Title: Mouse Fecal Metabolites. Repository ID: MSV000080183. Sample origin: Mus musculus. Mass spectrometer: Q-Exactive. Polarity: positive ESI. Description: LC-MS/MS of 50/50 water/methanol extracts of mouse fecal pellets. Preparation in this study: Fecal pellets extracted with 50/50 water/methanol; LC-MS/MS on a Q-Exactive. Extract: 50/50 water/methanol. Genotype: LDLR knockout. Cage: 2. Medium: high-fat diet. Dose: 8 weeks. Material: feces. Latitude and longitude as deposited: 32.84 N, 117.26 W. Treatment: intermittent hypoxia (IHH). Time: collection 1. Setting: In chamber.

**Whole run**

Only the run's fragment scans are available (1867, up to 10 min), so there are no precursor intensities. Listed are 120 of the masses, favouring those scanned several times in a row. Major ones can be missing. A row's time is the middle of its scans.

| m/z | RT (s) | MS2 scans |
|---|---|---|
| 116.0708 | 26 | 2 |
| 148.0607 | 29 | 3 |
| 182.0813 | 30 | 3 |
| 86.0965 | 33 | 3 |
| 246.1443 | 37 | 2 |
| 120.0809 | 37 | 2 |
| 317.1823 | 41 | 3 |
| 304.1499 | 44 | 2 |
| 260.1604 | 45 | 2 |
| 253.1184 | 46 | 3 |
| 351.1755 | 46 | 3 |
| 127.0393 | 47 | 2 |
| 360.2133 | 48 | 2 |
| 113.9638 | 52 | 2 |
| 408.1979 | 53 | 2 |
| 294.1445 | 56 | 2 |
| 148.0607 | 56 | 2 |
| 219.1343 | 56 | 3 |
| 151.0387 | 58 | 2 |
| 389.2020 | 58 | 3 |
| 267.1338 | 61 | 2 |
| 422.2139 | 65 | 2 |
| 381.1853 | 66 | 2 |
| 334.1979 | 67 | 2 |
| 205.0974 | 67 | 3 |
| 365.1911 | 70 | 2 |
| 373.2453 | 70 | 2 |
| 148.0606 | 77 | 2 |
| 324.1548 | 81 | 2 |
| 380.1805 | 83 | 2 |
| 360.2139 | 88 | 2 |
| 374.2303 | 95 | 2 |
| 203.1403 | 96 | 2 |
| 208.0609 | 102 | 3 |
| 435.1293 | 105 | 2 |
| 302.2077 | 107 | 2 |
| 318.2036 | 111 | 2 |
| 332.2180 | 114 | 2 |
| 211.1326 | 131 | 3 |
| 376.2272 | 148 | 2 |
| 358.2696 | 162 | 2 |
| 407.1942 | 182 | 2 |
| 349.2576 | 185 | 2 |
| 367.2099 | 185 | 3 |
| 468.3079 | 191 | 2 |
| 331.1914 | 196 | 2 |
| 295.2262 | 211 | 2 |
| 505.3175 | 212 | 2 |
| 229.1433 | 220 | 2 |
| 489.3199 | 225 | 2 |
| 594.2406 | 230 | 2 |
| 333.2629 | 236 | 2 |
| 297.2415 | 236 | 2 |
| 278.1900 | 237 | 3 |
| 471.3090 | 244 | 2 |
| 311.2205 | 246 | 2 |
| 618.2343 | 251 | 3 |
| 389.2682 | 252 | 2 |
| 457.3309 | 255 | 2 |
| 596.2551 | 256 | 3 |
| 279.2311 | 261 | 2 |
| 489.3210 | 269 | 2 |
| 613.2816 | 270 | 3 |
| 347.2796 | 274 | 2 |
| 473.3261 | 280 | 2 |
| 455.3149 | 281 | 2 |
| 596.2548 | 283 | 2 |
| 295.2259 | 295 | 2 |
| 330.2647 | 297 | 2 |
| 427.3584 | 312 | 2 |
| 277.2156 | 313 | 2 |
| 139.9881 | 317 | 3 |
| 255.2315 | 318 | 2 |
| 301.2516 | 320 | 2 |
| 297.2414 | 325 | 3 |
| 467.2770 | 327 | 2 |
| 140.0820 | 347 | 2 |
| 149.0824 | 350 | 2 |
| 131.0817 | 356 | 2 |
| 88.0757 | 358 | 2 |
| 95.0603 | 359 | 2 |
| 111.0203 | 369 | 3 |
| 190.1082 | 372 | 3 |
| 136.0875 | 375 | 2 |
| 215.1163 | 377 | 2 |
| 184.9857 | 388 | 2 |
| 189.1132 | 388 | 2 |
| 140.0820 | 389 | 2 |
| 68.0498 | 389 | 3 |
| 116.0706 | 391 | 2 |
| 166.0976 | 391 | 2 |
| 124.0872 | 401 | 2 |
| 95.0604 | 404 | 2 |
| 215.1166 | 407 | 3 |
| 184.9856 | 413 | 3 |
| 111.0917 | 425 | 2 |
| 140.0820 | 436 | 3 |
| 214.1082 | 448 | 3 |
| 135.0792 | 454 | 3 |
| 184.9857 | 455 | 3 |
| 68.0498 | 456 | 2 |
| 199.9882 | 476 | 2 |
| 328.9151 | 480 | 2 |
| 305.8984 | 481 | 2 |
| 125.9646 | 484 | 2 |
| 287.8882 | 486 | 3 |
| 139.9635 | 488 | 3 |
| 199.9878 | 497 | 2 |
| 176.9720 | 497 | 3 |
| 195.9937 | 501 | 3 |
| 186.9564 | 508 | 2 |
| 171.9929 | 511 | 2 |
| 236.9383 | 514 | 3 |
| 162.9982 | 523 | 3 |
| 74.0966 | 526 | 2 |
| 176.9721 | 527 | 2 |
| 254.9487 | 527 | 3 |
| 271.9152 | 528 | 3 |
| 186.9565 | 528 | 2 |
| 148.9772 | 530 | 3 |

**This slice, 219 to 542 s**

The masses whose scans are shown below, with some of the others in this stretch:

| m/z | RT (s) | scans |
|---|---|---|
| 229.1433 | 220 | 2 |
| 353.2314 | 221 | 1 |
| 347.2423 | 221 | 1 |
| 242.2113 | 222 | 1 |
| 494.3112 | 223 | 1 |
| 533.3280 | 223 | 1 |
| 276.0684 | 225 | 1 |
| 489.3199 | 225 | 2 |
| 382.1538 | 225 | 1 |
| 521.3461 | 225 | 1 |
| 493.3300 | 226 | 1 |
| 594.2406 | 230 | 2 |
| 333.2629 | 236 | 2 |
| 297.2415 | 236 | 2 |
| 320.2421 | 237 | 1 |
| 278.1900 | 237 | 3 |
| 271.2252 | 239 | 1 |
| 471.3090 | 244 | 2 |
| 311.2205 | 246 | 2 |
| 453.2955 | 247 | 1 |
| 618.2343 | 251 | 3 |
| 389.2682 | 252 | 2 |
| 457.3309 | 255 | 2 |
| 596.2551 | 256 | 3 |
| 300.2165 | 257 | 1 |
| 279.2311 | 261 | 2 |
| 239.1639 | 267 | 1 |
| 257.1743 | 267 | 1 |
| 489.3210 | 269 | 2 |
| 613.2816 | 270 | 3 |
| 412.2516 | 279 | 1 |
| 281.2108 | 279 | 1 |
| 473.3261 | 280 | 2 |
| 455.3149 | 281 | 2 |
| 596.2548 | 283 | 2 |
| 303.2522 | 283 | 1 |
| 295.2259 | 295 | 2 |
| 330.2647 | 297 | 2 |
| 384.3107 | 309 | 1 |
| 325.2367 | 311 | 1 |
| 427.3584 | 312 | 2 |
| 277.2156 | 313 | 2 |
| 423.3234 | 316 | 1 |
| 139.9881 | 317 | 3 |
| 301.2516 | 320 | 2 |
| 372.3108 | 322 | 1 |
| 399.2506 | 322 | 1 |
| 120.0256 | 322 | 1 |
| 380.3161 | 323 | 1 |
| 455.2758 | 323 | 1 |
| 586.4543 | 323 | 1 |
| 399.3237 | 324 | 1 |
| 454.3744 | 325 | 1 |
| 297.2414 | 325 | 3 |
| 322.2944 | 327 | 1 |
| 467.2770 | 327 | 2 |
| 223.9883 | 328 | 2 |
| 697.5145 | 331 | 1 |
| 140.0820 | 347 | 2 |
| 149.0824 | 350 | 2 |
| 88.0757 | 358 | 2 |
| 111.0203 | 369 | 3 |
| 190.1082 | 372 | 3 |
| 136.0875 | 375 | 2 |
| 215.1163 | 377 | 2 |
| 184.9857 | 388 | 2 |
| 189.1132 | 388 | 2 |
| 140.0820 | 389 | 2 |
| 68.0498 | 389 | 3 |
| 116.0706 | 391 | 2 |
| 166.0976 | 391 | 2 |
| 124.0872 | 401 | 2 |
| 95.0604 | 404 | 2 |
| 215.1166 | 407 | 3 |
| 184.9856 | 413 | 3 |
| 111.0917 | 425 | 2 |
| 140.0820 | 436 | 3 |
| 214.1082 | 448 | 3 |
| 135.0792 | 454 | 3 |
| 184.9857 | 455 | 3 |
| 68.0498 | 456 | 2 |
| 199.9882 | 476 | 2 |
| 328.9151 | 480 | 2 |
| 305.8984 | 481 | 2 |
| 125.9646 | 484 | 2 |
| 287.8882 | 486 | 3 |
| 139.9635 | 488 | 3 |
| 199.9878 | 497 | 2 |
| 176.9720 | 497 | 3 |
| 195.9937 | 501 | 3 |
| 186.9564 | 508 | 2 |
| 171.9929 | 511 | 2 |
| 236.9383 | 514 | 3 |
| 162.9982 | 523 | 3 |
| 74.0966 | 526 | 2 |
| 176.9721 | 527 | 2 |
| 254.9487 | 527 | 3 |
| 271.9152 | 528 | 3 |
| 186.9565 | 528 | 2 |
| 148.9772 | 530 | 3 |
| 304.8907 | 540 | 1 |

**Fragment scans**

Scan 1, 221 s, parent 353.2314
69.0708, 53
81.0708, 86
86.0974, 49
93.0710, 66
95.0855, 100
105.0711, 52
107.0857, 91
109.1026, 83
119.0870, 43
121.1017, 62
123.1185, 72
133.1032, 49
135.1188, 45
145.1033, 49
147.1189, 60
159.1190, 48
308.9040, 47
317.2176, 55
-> Low-mass fragments fit 121.1017 C9H13+, 109.1026 C8H13+, 107.0857 C8H11+, 105.0711 C8H9+, 95.0855 C7H11+, 93.0710 C7H9+, 86.0974 C5H12N+, 81.0708 C6H9+, 69.0708 C5H9+.

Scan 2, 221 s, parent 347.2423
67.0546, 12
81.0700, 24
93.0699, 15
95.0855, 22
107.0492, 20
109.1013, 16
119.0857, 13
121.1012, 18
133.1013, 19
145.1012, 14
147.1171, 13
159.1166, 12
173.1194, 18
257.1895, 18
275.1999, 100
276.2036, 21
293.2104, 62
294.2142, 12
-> C18H35O6+; most likely C18H34O6 as [M+H]+. No structure assigned.
Fragment ions: 67.0546: C5H7+ | 81.0700: C6H9+ | 93.0699: C7H9+ | 95.0855: C7H11+ | 107.0492: C7H7O+ | 109.1013: C8H13+ | 119.0857: C9H11+ | 121.1012: C9H13+ | 133.1013: C10H13+ | 145.1012: C11H13+ | 147.1171: C11H15+ | 159.1166: C12H15+ | 257.1895: C18H25O+ | 275.1999: C18H27O2+ | 293.2104: C18H29O3+ (loss of 3 H2O)

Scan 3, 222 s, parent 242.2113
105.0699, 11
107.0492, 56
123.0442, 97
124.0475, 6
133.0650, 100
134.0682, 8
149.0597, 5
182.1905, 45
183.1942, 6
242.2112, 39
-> C14H28NO2+; most likely C14H27NO2 as [M+H]+. No structure assigned.

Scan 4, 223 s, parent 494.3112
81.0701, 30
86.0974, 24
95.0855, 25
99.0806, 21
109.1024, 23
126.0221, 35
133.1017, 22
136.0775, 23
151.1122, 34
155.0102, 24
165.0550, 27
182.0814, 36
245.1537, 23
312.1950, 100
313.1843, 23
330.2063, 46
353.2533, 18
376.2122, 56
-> Ion formula probably C27H44NO7+. This scan alone may not settle the call.
Fragment ions: 81.0701: C6H9+ | 86.0974: C5H12N+ | 95.0855: C7H11+ | 99.0806: C6H11O+ | 109.1024: C8H13+ | 133.1017: C10H13+ | 151.1122: C10H15O+ | 165.0550: C9H9O3+ | 182.0814: C9H12NO3+ | 245.1537: C16H21O2+ | 330.2063: C20H28NO3+ | 353.2533: C17H37O7+ | 376.2122: C21H30NO5+

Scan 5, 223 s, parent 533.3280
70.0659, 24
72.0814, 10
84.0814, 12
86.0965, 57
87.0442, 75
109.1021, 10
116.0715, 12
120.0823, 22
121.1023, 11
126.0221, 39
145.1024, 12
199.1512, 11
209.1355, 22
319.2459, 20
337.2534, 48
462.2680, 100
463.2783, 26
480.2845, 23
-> Tentatively Taurocholic acid, CC(CCC(=O)NCCS(=O)(=O)O)C1CCC2C3C(O)CC4CC(O)CCC4(C)C3CC(O)C12C or a related isomer (C26H45NO7S, [M+NH4]+).
Fragment ions: 70.0659: C4H8N+ | 72.0814: C4H10N+ | 84.0814: C5H10N+ | 86.0965: C5H12N+ | 87.0442: C4H7O2+ | 109.1021: C8H13+ | 116.0715: C5H10NO2+ | 121.1023: C9H13+ | 126.0221: C2H8NO3S+ | 145.1024: C11H13+ | 199.1512: C12H23S+ | 209.1355: C13H21S+ | 462.2680: C26H40NO4S+

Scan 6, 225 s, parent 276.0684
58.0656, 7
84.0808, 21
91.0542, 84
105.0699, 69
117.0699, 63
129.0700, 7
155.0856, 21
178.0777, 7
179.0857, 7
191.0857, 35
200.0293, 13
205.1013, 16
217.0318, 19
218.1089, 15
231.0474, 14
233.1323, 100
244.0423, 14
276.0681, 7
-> Ion formula probably C14H14NO3S+. This scan alone may not settle the call.
Fragment ions: 58.0656: C3H8N+ | 91.0542: C7H7+ | 105.0699: C8H9+ | 117.0699: C9H9+ | 129.0700: C10H9+ | 155.0856: C12H11+ | 179.0857: C14H11+ (loss of H3NO3S) | 217.0318: C12H9O2S+ (loss of C2H5NO) | 231.0474: C13H11O2S+ (loss of CH3NO) | 244.0423: C13H10NO2S+ (loss of CH4O) | 276.0681: C14H14NO3S+ (precursor)

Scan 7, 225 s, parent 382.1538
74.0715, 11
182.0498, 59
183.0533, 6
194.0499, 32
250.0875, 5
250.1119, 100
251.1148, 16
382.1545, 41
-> Likely CSc1nc(NCC=C(C)C)c2ncn(C3OC(CO)C(O)C3O)c2n1 (C16H23N5O4S, [M+H]+).
Fragment ions: 250.0875: C8H16N3O4S+ | 250.1119: C11H16N5S+ (piece *n1cnc2c(NCC=C(C)C)nc(SC)nc21) | 382.1545: C16H24N5O4S+ (precursor)
Structure candidates for C16H23N5O4S [M+H]+, most likely first: CSc1nc(NCC=C(C)C)c2ncn(C3OC(CO)C(O)C3O)c2n1: 0.74 | not listed: 0.26

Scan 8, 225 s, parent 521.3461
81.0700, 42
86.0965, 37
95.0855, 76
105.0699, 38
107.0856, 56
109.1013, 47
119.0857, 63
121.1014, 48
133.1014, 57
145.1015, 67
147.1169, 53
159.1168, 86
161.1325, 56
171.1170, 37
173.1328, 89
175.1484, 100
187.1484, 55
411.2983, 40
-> Low-mass fragments fit 173.1328 C13H17+, 171.1170 C13H15+, 161.1325 C12H17+, 159.1168 C12H15+, 147.1169 C11H15+, 145.1015 C11H13+, 133.1014 C10H13+, 121.1014 C9H13+, 119.0857 C9H11+, 109.1013 C8H13+, 107.0856 C8H11+, 105.0699 C8H9+, 95.0855 C7H11+, 86.0965 C5H12N+, 81.0700 C6H9+.

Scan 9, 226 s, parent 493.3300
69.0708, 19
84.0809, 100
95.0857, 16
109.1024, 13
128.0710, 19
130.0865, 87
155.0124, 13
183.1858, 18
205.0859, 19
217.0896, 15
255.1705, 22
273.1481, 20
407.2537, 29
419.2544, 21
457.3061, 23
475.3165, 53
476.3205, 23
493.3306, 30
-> C27H45N2O6+; most likely C27H44N2O6 as [M+H]+. No structure assigned.
Fragment ions: 69.0708: C5H9+ | 84.0809: C5H10N+ | 95.0857: C7H11+ | 109.1024: C8H13+ | 128.0710: C6H10NO2+ | 130.0865: C6H12NO2+ | 183.1858: C11H23N2+ | 205.0859: C12H13O3+ | 255.1705: C13H23N2O3+ | 273.1481: C17H21O3+ | 407.2537: C22H35N2O5+ (loss of C5H10O) | 419.2544: C23H35N2O5+ (loss of C4H10O) | 457.3061: C27H41N2O4+ (loss of 2 H2O) | 475.3165: C27H43N2O5+ (loss of H2O) | 493.3306: C27H45N2O6+ (precursor)

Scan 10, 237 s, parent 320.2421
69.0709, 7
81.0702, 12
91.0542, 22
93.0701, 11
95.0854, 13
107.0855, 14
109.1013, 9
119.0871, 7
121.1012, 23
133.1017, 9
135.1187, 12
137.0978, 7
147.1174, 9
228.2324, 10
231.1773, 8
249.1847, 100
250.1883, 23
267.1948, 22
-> C16H34NO5+; most likely C16H30O5 as [M+NH4]+. No structure assigned.
Fragment ions: 69.0709: C5H9+ | 81.0702: C6H9+ | 91.0542: C7H7+ | 93.0701: C7H9+ | 95.0854: C7H11+ | 107.0855: C8H11+ | 109.1013: C8H13+ | 121.1012: C9H13+ | 133.1017: C10H13+ | 147.1174: C11H15+ | 228.2324: C14H30NO+ (loss of C2H4O4) | 249.1847: C16H25O2+ | 267.1948: C16H27O3+ (loss of 2 H2O + NH3)

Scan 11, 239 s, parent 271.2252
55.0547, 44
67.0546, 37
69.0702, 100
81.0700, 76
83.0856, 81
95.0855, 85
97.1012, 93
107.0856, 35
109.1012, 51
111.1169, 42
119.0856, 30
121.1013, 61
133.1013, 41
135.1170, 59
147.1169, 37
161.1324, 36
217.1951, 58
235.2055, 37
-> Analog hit: Nephrosteranic acid | CCCCCCCCCCCC1OC(=O)C(C)C1C(=O)O | [M+H]+ | delta -27.9949 | -CO. Ion C16H31O3+, neutral C16H30O3. The link is tentative.
Fragment ions: 55.0547: C4H7+ | 67.0546: C5H7+ | 69.0702: C5H9+ | 81.0700: C6H9+ | 83.0856: C6H11+ | 95.0855: C7H11+ | 97.1012: C7H13+ | 107.0856: C8H11+ | 109.1012: C8H13+ | 119.0856: C9H11+ | 121.1013: C9H13+ | 133.1013: C10H13+ | 135.1170: C10H15+ | 147.1169: C11H15+ | 217.1951: C16H25+ (loss of 3 H2O) | 235.2055: C16H27O+ (loss of 2 H2O)

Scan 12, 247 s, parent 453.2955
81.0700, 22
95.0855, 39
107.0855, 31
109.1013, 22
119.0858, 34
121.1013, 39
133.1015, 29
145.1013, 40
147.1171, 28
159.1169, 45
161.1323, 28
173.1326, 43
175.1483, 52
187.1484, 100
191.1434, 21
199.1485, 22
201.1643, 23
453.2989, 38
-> The ion is C29H41O4+.
Fragment ions: 81.0700: C6H9+ | 95.0855: C7H11+ | 107.0855: C8H11+ | 109.1013: C8H13+ | 119.0858: C9H11+ | 121.1013: C9H13+ | 133.1015: C10H13+ | 145.1013: C11H13+ | 147.1171: C11H15+ | 159.1169: C12H15+ | 161.1323: C12H17+ | 173.1326: C13H17+ | 175.1483: C13H19+ | 187.1484: C14H19+ | 191.1434: C13H19O+ | 199.1485: C15H19+ | 201.1643: C15H21+ | 453.2989: C29H41O4+ (precursor)

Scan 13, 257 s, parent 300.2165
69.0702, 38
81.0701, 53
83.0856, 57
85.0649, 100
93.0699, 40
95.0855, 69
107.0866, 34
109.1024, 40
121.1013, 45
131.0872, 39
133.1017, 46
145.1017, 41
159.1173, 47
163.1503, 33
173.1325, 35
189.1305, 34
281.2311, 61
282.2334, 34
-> The ion is C16H30NO4+.
Fragment ions: 69.0702: C5H9+ | 81.0701: C6H9+ | 83.0856: C6H11+ | 85.0649: C5H9O+ | 93.0699: C7H9+ | 95.0855: C7H11+ | 107.0866: C8H11+ | 109.1024: C8H13+ | 121.1013: C9H13+ | 133.1017: C10H13+ | 145.1017: C11H13+ | 159.1173: C12H15+ | 173.1325: C13H17+

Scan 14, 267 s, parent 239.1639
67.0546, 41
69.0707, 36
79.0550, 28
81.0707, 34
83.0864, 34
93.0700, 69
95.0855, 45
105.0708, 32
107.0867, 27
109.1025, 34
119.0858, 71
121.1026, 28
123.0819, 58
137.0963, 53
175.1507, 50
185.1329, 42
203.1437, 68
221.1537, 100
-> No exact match. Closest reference: FA 18:2;O3 ([M+H-2H2O]+ 293.2111), shifted by -54.0470 (-C4H6). That gives C14H23O3+. Treat the relationship as a lead only.
Fragment ions: 67.0546: C5H7+ | 69.0707: C5H9+ | 79.0550: C6H7+ | 81.0707: C6H9+ | 83.0864: C6H11+ | 93.0700: C7H9+ | 95.0855: C7H11+ | 105.0708: C8H9+ | 107.0867: C8H11+ | 109.1025: C8H13+ | 119.0858: C9H11+ | 121.1026: C9H13+ | 123.0819: C8H11O+ | 137.0963: C9H13O+ | 185.1329: C14H17+ (loss of 3 H2O) | 203.1437: C14H19O+ (loss of 2 H2O) | 221.1537: C14H21O2+ (loss of H2O)

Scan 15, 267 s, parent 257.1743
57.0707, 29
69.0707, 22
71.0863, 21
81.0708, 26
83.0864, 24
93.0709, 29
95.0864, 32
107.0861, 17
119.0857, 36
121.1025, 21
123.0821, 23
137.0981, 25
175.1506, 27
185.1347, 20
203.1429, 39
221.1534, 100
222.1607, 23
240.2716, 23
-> Tentatively the lipid FA 14:2;O2 (C14H24O4, [M+H]+).
Fragment ions: 57.0707: C4H9+ | 69.0707: C5H9+ | 71.0863: C5H11+ | 81.0708: C6H9+ | 83.0864: C6H11+ | 93.0709: C7H9+ | 95.0864: C7H11+ | 107.0861: C8H11+ | 119.0857: C9H11+ | 121.1025: C9H13+ | 203.1429: C14H19O+ (loss of 3 H2O) | 221.1534: C14H21O2+ (loss of 2 H2O)

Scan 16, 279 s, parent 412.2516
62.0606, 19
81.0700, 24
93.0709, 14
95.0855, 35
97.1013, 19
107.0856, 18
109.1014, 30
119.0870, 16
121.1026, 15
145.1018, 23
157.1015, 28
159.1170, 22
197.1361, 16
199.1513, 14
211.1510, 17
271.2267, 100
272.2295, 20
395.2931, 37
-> Low-mass fragments fit 159.1170 C12H15+, 157.1015 C12H13+, 145.1018 C11H13+, 121.1026 C9H13+, 109.1014 C8H13+, 107.0856 C8H11+, 97.1013 C7H13+, 95.0855 C7H11+, 93.0709 C7H9+, 81.0700 C6H9+, 62.0606 C2H8NO+.

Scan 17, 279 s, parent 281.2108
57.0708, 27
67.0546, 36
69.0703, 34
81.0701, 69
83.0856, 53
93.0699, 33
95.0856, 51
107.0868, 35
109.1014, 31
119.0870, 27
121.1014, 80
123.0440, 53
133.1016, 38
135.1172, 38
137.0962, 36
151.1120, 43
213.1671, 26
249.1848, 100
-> The ion is C17H29O3+.
Fragment ions: 57.0708: C4H9+ | 67.0546: C5H7+ | 69.0703: C5H9+ | 81.0701: C6H9+ | 83.0856: C6H11+ | 93.0699: C7H9+ | 95.0856: C7H11+ | 107.0868: C8H11+ | 109.1014: C8H13+ | 119.0870: C9H11+ | 121.1014: C9H13+ | 123.0440: C7H7O2+ | 133.1016: C10H13+ | 135.1172: C10H15+ | 137.0962: C9H13O+ | 151.1120: C10H15O+ | 249.1848: C16H25O2+ (loss of CH4O)

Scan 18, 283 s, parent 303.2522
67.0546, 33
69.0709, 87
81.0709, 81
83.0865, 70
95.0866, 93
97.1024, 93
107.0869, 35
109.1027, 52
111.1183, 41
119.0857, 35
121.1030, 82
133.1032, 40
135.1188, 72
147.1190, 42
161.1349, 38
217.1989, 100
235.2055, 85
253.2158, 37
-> C17H35O4+; most likely C17H34O4 as [M+H]+. No structure assigned. Class: Fatty Acyls.
Fragment ions: 67.0546: C5H7+ | 69.0709: C5H9+ | 81.0709: C6H9+ | 83.0865: C6H11+ | 95.0866: C7H11+ | 97.1024: C7H13+ | 107.0869: C8H11+ | 119.0857: C9H11+ | 235.2055: C16H27O+ | 253.2158: C16H29O2+
Structure candidates for C17H34O4 [M+H]+, most likely first: methyl 10,16-dihydroxyhexadecanoate, COC(=O)CCCCCCCCC(O)CCCCCCO: 0.28 | methyl 9,16-dihydroxyhexadecanoate, COC(=O)CCCCCCCC(O)CCCCCCCO: 0.14 | methyl 7,16-dihydroxyhexadecanoate, COC(=O)CCCCCC(O)CCCCCCCCCO: 0.04 | methyl 8,16-dihydroxyhexadecanoate, COC(=O)CCCCCCC(O)CCCCCCCCO: 0.03 | not listed: 0.51

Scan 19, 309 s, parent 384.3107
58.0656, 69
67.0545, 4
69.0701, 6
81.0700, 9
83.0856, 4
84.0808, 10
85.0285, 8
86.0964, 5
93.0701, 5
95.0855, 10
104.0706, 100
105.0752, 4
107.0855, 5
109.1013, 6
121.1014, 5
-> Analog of FA 13:1;O amide of norvaline; mass difference +56.0626, +C4H8. Ion C22H42NO4+, neutral C22H41NO4. The link is tentative.
Fragment ions: 58.0656: C3H8N+ | 67.0545: C5H7+ | 69.0701: C5H9+ | 81.0700: C6H9+ | 83.0856: C6H11+ | 93.0701: C7H9+ | 95.0855: C7H11+ | 104.0706: C4H10NO2+ | 107.0855: C8H11+ | 109.1013: C8H13+ | 121.1014: C9H13+

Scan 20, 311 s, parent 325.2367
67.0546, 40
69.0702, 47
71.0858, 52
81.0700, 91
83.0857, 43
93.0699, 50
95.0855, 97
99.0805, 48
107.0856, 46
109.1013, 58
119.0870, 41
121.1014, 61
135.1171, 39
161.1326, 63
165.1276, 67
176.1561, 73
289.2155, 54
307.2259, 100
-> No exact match. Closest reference: FA 18:2;O ([M+H-H2O]+ 279.2319), shifted by +46.0055 (+CH2O2). That gives C19H33O4+. The formula is firmer than the structure.
Fragment ions: 67.0546: C5H7+ | 69.0702: C5H9+ | 71.0858: C5H11+ | 81.0700: C6H9+ | 83.0857: C6H11+ | 93.0699: C7H9+ | 95.0855: C7H11+ | 99.0805: C6H11O+ | 107.0856: C8H11+ | 109.1013: C8H13+ | 121.1014: C9H13+ | 135.1171: C10H15+ | 161.1326: C12H17+ | 165.1276: C11H17O+ | 289.2155: C19H29O2+ (loss of 2 H2O) | 307.2259: C19H31O3+ (loss of H2O)

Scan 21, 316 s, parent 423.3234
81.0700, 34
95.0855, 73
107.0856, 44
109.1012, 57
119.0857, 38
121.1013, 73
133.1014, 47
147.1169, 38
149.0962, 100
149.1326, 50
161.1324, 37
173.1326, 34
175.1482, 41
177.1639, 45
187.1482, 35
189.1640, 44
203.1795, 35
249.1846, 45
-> The ion is C29H43O2+.
Fragment ions: 81.0700: C6H9+ | 95.0855: C7H11+ | 107.0856: C8H11+ | 109.1012: C8H13+ | 119.0857: C9H11+ | 121.1013: C9H13+ | 133.1014: C10H13+ | 147.1169: C11H15+ | 149.0962: C10H13O+ | 149.1326: C11H17+ | 161.1324: C12H17+ | 173.1326: C13H17+ | 175.1482: C13H19+ | 177.1639: C13H21+ | 187.1482: C14H19+ | 189.1640: C14H21+ | 203.1795: C15H23+ | 249.1846: C16H25O2+

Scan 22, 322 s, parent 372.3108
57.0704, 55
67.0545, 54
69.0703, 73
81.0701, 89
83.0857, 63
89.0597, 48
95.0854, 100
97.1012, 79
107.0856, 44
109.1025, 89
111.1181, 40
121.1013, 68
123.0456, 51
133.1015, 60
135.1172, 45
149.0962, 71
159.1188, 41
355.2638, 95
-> The ion is C21H42NO4+.
Fragment ions: 57.0704: C4H9+ | 67.0545: C5H7+ | 69.0703: C5H9+ | 81.0701: C6H9+ | 83.0857: C6H11+ | 95.0854: C7H11+ | 97.1012: C7H13+ | 107.0856: C8H11+ | 109.1025: C8H13+ | 111.1181: C8H15+ | 121.1013: C9H13+ | 133.1015: C10H13+ | 135.1172: C10H15+ | 149.0962: C10H13O+

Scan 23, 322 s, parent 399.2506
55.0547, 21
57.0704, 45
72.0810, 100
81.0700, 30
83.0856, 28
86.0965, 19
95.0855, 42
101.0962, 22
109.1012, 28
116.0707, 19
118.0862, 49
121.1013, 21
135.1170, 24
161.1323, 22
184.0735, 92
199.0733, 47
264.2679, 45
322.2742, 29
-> Low-mass fragments fit 135.1170 C10H15+, 121.1013 C9H13+, 118.0862 C5H12NO2+, 116.0707 C5H10NO2+, 109.1012 C8H13+, 95.0855 C7H11+, 86.0965 C5H12N+, 83.0856 C6H11+, 81.0700 C6H9+, 72.0810 C4H10N+, 57.0704 C4H9+, 55.0547 C4H7+.

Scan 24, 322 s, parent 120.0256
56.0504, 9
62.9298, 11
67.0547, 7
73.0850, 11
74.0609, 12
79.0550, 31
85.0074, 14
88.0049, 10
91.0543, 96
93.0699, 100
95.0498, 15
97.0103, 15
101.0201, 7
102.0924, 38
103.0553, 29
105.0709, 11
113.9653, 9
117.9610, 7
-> Not annotated.

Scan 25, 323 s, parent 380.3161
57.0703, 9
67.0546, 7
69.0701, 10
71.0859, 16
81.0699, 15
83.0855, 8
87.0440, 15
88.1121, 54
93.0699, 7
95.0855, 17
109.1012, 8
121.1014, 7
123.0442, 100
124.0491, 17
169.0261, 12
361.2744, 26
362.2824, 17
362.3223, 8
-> C23H42NO3+; most likely C23H41NO3 as [M+H]+. No structure assigned. This scan alone may not settle the call.
Fragment ions: 57.0703: C4H9+ | 67.0546: C5H7+ | 69.0701: C5H9+ | 71.0859: C5H11+ | 81.0699: C6H9+ | 83.0855: C6H11+ | 87.0440: C4H7O2+ | 88.1121: C5H14N+ | 93.0699: C7H9+ | 95.0855: C7H11+ | 109.1012: C8H13+ | 121.1014: C9H13+ | 123.0442: C7H7O2+

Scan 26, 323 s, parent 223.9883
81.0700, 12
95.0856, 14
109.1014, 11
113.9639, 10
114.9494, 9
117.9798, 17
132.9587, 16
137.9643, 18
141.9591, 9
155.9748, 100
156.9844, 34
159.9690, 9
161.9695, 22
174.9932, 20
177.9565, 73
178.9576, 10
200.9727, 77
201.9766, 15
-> Likely inorganic or metal-containing ion.

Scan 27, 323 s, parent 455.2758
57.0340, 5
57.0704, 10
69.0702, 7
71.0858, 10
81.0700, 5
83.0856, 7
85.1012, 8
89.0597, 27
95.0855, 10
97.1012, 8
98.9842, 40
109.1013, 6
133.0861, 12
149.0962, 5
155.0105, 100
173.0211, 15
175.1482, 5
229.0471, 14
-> Tentatively the lipid LPG O-15:1 (C21H43O8P, [M+H]+).
Fragment ions: 57.0340: C3H5O+ | 57.0704: C4H9+ | 69.0702: C5H9+ | 71.0858: C5H11+ | 81.0700: C6H9+ | 83.0856: C6H11+ | 85.1012: C6H13+ | 89.0597: C4H9O2+ | 95.0855: C7H11+ | 97.1012: C7H13+ | 98.9842: H4O4P+ | 109.1013: C8H13+ | 133.0861: C6H13O3+ | 149.0962: C10H13O+ | 155.0105: C3H8O5P+ | 173.0211: C3H10O6P+ | 175.1482: C13H19+ | 229.0471: C6H14O7P+

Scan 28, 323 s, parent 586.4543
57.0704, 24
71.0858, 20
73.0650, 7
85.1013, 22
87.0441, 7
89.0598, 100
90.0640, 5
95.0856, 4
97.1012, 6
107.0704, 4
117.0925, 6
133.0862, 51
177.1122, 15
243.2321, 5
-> Tentatively CCCCCCCCCCCOCCOCCOCCOCCOCCOCCOCCOCCOCCO or a related isomer (C29H60O10, [M+NH4]+).
Fragment ions: 57.0704: C4H9+ | 71.0858: C5H11+ | 73.0650: C4H9O+ | 85.1013: C6H13+ | 87.0441: C4H7O2+ | 89.0598: C4H9O2+ | 95.0856: C7H11+ | 97.1012: C7H13+ | 107.0704: C4H11O3+ | 133.0862: C6H13O3+ | 177.1122: C8H17O4+ | 243.2321: C15H31O2+

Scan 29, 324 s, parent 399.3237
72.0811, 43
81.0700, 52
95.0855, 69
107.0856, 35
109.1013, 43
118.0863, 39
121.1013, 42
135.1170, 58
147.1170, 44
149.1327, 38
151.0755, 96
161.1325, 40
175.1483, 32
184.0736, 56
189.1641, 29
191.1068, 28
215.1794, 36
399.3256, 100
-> Formula only (level 4): C22H42N2O4, [M+H]+.
Fragment ions: 72.0811: C4H10N+ | 81.0700: C6H9+ | 95.0855: C7H11+ | 107.0856: C8H11+ | 109.1013: C8H13+ | 118.0863: C5H12NO2+ | 121.1013: C9H13+ | 135.1170: C10H15+ | 147.1170: C11H15+ | 149.1327: C11H17+ | 151.0755: C9H11O2+ | 161.1325: C12H17+ | 175.1483: C13H19+ | 189.1641: C14H21+ | 191.1068: C12H15O2+ | 215.1794: C16H23+ | 399.3256: C22H43N2O4+ (precursor)

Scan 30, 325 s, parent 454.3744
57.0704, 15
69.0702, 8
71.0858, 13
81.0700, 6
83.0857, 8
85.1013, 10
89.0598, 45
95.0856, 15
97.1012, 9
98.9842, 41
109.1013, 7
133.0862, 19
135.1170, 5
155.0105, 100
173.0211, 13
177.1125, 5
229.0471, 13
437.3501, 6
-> Ion formula probably C23H52NO7+. This scan alone may not settle the call. Some main peaks are unassigned, so the spectrum may be mixed.

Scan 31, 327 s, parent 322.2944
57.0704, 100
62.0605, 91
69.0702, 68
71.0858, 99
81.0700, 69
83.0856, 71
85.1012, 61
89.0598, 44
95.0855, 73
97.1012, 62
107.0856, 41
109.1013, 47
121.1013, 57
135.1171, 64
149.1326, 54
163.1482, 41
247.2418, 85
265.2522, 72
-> Low-mass fragments fit 121.1013 C9H13+, 109.1013 C8H13+, 107.0856 C8H11+, 97.1012 C7H13+, 95.0855 C7H11+, 89.0598 C4H9O2+, 85.1012 C6H13+, 83.0856 C6H11+, 81.0700 C6H9+, 71.0858 C5H11+, 69.0702 C5H9+, 62.0605 C2H8NO+, 57.0704 C4H9+.

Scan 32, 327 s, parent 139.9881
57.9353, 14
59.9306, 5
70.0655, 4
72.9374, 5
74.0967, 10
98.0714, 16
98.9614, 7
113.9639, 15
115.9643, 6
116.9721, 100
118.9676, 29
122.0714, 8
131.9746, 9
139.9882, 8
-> Likely inorganic or metal-containing ion.

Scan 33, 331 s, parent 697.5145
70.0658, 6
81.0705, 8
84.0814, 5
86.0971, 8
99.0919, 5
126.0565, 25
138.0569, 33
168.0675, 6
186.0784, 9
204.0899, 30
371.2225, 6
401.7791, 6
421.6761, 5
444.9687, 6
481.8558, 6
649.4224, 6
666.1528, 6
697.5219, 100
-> Low-mass fragments fit 99.0919 C5H11N2+, 86.0971 C5H12N+, 84.0814 C5H10N+, 81.0705 C6H9+, 70.0658 C4H8N+.

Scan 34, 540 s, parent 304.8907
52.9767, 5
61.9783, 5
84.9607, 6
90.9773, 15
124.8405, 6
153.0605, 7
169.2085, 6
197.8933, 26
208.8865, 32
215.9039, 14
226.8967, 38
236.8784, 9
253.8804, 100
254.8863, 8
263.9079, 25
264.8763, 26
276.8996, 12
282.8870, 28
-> Likely inorganic or metal-containing ion.

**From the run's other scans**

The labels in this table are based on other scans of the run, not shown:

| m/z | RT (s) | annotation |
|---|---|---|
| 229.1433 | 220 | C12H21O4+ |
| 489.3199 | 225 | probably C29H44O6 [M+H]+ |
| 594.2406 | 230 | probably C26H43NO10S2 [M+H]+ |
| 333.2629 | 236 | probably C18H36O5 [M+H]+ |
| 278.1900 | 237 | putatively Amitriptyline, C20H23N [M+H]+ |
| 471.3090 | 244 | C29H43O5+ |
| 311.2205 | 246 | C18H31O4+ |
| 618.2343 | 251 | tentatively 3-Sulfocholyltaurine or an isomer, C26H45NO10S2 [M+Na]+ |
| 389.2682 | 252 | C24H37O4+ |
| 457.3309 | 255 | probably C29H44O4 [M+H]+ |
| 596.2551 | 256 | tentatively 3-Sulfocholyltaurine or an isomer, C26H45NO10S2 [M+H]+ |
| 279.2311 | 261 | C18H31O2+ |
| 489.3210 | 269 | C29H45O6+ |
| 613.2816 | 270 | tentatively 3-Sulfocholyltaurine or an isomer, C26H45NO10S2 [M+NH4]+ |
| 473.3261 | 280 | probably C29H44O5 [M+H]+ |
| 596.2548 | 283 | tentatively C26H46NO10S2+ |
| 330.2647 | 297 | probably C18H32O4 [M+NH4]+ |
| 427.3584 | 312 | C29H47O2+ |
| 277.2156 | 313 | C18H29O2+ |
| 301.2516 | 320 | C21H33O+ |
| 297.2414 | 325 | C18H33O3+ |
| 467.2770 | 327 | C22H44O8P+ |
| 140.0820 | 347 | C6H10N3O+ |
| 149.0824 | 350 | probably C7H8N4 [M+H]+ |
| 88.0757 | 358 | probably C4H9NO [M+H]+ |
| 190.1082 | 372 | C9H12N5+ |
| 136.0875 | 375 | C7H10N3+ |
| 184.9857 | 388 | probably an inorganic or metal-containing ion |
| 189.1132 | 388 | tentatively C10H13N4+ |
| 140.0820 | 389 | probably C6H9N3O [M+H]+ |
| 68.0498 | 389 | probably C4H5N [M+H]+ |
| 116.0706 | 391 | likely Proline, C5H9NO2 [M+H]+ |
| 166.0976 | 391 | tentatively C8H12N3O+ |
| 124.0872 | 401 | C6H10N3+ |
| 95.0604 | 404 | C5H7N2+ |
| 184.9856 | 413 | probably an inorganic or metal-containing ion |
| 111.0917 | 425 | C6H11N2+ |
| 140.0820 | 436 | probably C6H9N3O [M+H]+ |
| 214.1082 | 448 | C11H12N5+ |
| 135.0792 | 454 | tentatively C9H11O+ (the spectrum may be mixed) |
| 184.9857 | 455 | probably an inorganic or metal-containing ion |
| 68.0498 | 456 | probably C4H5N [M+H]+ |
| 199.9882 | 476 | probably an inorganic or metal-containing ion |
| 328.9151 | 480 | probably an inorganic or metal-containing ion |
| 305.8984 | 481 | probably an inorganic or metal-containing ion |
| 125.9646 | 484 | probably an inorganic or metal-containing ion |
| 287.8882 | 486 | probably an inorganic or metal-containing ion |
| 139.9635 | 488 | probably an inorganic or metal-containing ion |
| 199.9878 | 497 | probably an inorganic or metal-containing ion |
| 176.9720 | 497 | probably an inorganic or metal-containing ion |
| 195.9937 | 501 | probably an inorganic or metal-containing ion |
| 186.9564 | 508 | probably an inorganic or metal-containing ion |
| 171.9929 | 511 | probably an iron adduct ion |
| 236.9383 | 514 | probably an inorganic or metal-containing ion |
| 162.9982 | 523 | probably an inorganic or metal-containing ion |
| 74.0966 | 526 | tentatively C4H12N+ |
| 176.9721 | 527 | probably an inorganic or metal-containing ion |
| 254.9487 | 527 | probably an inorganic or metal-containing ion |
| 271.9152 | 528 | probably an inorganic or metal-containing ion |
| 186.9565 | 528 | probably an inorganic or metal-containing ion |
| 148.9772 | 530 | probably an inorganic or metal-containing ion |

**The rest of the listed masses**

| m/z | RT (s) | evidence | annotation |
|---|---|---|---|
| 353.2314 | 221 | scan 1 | unknown |
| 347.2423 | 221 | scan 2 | probably C18H34O6 [M+H]+ |
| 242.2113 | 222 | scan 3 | probably C14H27NO2 [M+H]+ |
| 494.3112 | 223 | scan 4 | tentatively C27H44NO7+ |
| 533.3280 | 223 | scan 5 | tentatively Taurocholic acid or an isomer, C26H45NO7S [M+NH4]+ |
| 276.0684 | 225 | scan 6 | tentatively C14H14NO3S+ |
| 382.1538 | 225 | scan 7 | likely CSc1nc(NCC=C(C)C)c2ncn(C3OC(CO)C(O)C3O)c2n1, C16H23N5O4S [M+H]+ |
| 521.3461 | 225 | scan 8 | unknown |
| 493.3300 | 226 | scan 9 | probably C27H44N2O6 [M+H]+ |
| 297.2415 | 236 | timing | probably [M+H-2H2O]+ of the molecule that gives 333.2629 (C18H36O5) |
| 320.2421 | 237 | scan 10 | probably C16H30O5 [M+NH4]+ |
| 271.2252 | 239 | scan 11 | probably C16H30O3 [M+H]+ |
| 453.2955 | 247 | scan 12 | C29H41O4+ |
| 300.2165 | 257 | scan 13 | C16H30NO4+ |
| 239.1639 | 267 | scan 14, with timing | probably [M+H-H2O]+ of the molecule that gives 257.1743 (tentatively FA 14:2;O2) |
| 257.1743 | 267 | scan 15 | tentatively FA 14:2;O2, C14H24O4 [M+H]+ |
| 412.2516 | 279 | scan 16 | unknown |
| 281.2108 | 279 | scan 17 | C17H29O3+ |
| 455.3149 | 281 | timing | probably [M+H-H2O]+ of the molecule that gives 473.3261 (C29H44O5) |
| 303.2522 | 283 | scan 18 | probably C17H34O4 [M+H]+ |
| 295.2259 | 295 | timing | probably [M+H-H2O]+ of the molecule that gives 330.2647 (C18H32O4) |
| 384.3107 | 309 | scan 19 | C22H42NO4+ |
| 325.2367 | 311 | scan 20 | C19H33O4+ |
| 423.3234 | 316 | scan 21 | C29H43O2+ |
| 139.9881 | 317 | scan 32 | probably an inorganic or metal-containing ion |
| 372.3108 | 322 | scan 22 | C21H42NO4+ |
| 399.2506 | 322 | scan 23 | unknown |
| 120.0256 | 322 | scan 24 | unknown |
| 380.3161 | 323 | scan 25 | probably C23H41NO3 [M+H]+ |
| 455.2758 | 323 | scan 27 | tentatively LPG O-15:1, C21H43O8P [M+H]+ |
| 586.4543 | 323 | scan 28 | tentatively CCCCCCCCCCCOCCOCCOCCOCCOCCOCCOCCOCCOCCO or an isomer, C29H60O10 [M+NH4]+, usually a lab contaminant |
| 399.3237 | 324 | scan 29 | probably C22H42N2O4 [M+H]+ |
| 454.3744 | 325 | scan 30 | tentatively C23H52NO7+ (the spectrum may be mixed) |
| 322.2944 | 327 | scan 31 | unknown |
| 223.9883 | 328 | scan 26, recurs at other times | probably an inorganic or metal-containing ion (perhaps background, or a peak's tail) |
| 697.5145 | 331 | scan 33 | unknown |
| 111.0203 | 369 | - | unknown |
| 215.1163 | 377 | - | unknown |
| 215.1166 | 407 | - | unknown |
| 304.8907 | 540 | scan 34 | probably an inorganic or metal-containing ion |

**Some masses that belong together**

- At 236 s, 2 masses probably come from one molecule, C18H36O5: 333.2629 [M+H]+ and 297.2415 [M+H-2H2O]+.
- At 267 s, 2 masses probably come from one molecule, tentatively FA 14:2;O2 (C14H24O4): 257.1743 [M+H]+ and 239.1639 [M+H-H2O]+.
- At 280 s, 2 masses probably come from one molecule, C29H44O5: 473.3261 [M+H]+ and 455.3149 [M+H-H2O]+.
- At 297 s, 2 masses probably come from one molecule, C18H32O4: 330.2647 [M+NH4]+ and 295.2259 [M+H-H2O]+.